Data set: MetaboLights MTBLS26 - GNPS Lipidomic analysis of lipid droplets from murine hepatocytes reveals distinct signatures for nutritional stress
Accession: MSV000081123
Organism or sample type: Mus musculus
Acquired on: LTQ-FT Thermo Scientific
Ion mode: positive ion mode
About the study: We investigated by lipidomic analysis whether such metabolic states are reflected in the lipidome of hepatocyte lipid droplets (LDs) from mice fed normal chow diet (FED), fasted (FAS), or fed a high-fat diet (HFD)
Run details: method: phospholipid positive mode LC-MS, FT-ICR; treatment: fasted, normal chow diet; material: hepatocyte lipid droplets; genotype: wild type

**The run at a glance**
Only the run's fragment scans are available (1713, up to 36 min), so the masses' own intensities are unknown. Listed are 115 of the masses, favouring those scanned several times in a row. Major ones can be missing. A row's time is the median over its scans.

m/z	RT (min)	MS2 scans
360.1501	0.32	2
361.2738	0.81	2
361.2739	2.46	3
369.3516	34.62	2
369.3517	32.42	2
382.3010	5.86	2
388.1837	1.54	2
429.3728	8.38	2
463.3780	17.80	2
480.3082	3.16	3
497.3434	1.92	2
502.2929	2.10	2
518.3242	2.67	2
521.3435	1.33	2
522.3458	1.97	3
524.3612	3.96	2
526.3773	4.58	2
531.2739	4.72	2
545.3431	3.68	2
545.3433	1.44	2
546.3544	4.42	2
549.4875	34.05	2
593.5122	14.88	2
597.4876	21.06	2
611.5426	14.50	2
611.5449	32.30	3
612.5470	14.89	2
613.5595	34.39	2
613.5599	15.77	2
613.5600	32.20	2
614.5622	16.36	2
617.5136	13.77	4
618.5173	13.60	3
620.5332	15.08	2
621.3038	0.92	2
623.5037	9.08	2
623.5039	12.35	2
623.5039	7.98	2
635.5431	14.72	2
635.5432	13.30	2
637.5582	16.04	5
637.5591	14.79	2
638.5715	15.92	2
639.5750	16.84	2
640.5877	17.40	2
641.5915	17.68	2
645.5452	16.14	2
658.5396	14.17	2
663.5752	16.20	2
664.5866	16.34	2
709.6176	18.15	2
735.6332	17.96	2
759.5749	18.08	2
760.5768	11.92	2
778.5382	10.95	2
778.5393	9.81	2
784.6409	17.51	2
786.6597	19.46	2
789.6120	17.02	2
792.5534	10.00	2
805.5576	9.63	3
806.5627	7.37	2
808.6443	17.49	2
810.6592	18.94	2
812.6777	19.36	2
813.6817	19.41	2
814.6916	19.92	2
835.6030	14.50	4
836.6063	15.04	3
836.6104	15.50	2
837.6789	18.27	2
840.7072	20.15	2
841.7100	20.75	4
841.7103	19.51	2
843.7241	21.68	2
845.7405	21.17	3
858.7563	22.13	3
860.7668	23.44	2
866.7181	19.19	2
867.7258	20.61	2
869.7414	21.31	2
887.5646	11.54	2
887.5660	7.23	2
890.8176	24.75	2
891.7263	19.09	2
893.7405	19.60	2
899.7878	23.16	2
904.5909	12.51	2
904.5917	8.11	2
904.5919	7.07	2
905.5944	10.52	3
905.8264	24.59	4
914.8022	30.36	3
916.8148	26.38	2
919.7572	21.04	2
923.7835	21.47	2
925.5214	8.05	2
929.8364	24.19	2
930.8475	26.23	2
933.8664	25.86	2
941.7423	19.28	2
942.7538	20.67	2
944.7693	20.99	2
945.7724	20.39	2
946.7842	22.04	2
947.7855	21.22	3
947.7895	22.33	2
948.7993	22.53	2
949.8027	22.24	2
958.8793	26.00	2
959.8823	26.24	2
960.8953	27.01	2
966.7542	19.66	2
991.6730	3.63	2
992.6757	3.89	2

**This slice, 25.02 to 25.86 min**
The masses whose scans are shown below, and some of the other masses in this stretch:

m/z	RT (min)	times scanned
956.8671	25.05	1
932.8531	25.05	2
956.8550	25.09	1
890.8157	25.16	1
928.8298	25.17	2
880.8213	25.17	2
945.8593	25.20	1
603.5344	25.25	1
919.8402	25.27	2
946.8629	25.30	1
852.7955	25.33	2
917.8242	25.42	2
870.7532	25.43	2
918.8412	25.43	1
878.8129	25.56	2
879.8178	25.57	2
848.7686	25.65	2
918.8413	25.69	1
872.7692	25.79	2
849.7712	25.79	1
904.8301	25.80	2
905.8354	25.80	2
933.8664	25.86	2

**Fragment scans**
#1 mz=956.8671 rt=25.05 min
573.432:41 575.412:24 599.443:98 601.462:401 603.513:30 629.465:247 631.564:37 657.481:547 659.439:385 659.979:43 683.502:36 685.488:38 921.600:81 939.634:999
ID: Best ion formula, uncertain: C61H114NO6+. Some main peaks are unassigned, so the spectrum may be mixed.

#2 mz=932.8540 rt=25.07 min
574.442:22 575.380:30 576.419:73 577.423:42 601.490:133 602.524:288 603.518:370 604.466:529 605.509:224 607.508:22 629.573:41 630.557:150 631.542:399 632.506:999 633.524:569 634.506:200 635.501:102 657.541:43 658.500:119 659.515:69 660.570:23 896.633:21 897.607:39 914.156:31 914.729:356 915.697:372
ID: Best ion formula, uncertain: C59H114NO6+. This scan alone may not settle the call. Some main peaks are unassigned, so the spectrum may be mixed.

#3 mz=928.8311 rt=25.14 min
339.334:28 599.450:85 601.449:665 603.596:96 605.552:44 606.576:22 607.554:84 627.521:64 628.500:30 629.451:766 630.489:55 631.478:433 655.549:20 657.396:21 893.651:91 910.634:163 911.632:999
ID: Best ion formula, uncertain: C59H110NO6+. Some main peaks are unassigned, so the spectrum may be mixed.

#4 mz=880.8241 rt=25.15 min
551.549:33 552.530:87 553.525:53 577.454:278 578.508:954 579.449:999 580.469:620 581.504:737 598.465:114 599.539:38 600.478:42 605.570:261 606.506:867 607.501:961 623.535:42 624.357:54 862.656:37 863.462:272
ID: Best ion formula, uncertain: C55H108NO6+. The selected precursor is its M+2 isotope peak.

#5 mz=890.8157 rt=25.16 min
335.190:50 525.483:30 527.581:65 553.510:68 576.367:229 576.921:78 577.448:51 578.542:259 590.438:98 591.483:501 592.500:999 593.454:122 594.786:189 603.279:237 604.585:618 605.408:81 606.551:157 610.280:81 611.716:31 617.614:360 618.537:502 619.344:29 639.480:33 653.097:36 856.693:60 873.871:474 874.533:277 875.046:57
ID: Best ion formula, uncertain: C56H108NO6+. Some main peaks are unassigned, so the spectrum may be mixed.

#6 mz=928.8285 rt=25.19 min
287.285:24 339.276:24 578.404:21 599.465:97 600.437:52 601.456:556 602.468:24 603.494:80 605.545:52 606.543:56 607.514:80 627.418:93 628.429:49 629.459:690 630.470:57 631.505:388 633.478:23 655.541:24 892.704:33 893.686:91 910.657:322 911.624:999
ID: Best ion formula, uncertain: C59H110NO6+. This scan alone may not settle the call. Some main peaks are unassigned, so the spectrum may be mixed.

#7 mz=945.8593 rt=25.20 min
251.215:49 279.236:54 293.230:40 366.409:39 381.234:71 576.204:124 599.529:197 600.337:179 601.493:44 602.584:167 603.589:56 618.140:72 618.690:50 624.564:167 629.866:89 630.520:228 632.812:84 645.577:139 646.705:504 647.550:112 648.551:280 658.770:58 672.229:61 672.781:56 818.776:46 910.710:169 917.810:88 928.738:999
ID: Best ion formula, uncertain: C59H113N2O6+. This ion alone may not settle the call.
Assigned peaks: 599.529 = C36H71O6+; 602.584 = C40H76NO2+; 618.690 = C43H88N+; 648.551 = C40H74NO5+; 818.776 = C56H100NO2+

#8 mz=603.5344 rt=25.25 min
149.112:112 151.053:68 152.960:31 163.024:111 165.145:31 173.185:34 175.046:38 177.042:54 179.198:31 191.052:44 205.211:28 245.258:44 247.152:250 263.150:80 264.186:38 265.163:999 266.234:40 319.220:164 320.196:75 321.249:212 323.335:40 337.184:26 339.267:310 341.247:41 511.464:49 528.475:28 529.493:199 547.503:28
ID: Best ion formula, uncertain: C39H71O4+. Some main peaks are unassigned, so the spectrum may be mixed.

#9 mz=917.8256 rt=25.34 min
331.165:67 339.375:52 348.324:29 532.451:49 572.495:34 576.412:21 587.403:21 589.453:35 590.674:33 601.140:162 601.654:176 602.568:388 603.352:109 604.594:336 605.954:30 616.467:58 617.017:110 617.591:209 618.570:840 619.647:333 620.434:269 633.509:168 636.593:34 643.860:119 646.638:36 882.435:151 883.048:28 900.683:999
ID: Best ion formula, uncertain: C57H109N2O6+. This ion alone may not settle the call.
Assigned peaks: 339.375 = C22H47N2+; 602.568 = C36H76NO5+; 617.591 = C41H77O3+; 618.570 = C36H76NO6+; 619.647 = C41H83N2O+; 633.509 = C39H69O6+

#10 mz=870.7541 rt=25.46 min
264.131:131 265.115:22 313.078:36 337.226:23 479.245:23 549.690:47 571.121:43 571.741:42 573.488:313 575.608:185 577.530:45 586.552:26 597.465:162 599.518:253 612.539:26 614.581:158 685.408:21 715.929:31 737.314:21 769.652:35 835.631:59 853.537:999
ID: Best ion formula, uncertain: C55H100NO6+. Some main peaks are unassigned, so the spectrum may be mixed.

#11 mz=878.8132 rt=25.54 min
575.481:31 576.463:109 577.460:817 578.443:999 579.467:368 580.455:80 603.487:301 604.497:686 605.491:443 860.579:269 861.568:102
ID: The ion is C55H108NO6+. This scan alone may not settle the call. Some main peaks are unassigned, so the spectrum may be mixed.

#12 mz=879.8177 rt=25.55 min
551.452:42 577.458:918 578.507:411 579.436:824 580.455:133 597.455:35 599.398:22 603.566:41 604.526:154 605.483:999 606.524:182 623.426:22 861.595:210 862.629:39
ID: The ion is C55H108NO6+. The selected precursor is its M+1 isotope peak.

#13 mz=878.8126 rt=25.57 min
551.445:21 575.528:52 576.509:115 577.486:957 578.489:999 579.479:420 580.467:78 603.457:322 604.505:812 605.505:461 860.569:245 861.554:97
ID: C55H108NO6+; most likely C55H104O6 as [M+NH4]+. No structure assigned. Some main peaks are unassigned, so the spectrum may be mixed.

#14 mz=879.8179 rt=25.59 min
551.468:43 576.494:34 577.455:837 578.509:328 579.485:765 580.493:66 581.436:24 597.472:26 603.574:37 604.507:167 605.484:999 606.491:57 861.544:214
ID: The ion is C55H108NO6+. The selected precursor is its M+1 isotope peak.

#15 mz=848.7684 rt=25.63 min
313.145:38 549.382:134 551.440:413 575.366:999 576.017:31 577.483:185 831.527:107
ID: The ion is C53H102NO6+. This scan alone may not settle the call. Some main peaks are unassigned, so the spectrum may be mixed.

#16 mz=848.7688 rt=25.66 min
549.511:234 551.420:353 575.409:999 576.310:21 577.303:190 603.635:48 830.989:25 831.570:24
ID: The ion is C53H102NO6+. This scan alone may not settle the call. Some main peaks are unassigned, so the spectrum may be mixed.

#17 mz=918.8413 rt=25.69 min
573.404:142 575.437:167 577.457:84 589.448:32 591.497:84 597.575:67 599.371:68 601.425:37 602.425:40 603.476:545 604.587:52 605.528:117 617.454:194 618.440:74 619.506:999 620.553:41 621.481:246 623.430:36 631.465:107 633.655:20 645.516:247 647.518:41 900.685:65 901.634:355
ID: Best ion formula, uncertain: C58H112NO6+. This scan alone may not settle the call. Some main peaks are unassigned, so the spectrum may be mixed.

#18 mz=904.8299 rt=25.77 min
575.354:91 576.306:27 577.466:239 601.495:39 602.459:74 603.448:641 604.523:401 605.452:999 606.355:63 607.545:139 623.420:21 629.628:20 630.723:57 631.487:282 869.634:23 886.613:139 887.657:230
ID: Best ion formula, uncertain: C57H108NO6+. The selected precursor is its M+2 isotope peak.

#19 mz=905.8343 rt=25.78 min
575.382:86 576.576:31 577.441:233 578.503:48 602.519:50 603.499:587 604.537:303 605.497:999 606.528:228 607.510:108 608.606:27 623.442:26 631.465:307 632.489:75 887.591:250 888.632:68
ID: Best ion formula, uncertain: C57H110NO6+. The selected precursor is its M+1 isotope peak.

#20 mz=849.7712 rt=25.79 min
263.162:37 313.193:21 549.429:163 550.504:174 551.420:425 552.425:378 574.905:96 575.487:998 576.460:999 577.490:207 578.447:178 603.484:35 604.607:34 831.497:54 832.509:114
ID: Best ion formula, uncertain: C53H102NO6+. The selected precursor is its M+1 isotope peak.

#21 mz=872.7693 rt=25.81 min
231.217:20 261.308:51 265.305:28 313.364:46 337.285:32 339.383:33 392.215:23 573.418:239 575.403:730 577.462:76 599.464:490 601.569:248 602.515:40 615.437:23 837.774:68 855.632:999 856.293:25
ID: Best ion formula, uncertain: C55H102NO6+. Some main peaks are unassigned, so the spectrum may be mixed.

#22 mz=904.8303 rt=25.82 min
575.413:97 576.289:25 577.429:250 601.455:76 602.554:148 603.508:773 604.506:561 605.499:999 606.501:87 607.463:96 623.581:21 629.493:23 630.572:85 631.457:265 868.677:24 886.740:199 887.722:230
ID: Best ion formula, uncertain: C57H110NO6+. This scan alone may not settle the call. Some main peaks are unassigned, so the spectrum may be mixed.

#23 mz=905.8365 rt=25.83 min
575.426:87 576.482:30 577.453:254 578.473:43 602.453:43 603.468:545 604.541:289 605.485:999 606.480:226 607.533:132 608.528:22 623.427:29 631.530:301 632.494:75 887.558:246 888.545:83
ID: Best ion formula, uncertain: C57H110NO6+. The selected precursor is its M+1 isotope peak.

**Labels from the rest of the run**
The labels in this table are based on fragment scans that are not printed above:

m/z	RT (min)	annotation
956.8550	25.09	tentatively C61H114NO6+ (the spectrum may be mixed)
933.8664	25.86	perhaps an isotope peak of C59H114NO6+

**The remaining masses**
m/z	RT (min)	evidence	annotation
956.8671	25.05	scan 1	tentatively C61H114NO6+ (the spectrum may be mixed)
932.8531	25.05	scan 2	tentatively C59H114NO6+ (the spectrum may be mixed)
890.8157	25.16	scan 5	tentatively C56H108NO6+ (the spectrum may be mixed)
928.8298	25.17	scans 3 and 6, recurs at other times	tentatively C59H110NO6+ (the spectrum may be mixed) (perhaps background, or a peak's tail)
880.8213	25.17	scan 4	perhaps an isotope peak of C55H108NO6+
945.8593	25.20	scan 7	tentatively C59H113N2O6+
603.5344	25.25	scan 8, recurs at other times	tentatively C39H71O4+ (the spectrum may be mixed) (perhaps background, or a peak's tail)
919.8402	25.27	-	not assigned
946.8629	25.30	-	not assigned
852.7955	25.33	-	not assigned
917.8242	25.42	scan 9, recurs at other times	tentatively C57H109N2O6+ (perhaps background, or a peak's tail)
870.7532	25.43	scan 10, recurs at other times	tentatively C55H100NO6+ (the spectrum may be mixed) (perhaps background, or a peak's tail)
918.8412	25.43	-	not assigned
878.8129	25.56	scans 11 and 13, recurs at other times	probably C55H104O6 [M+NH4]+ (the spectrum may be mixed) (perhaps background, or a peak's tail)
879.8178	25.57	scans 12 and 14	perhaps an isotope peak of C55H108NO6+
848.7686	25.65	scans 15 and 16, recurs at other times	probably C53H102NO6+ (the spectrum may be mixed) (perhaps background, or a peak's tail)
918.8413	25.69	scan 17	tentatively C58H112NO6+ (the spectrum may be mixed)
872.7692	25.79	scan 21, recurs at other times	tentatively C55H102NO6+ (the spectrum may be mixed) (perhaps background, or a peak's tail)
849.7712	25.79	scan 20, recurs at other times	perhaps an isotope peak of C53H102NO6+ (perhaps background, or a peak's tail)
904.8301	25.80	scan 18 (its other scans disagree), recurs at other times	perhaps an isotope peak of C57H108NO6+ (perhaps background, or a peak's tail)
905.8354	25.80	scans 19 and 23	perhaps an isotope peak of C57H110NO6+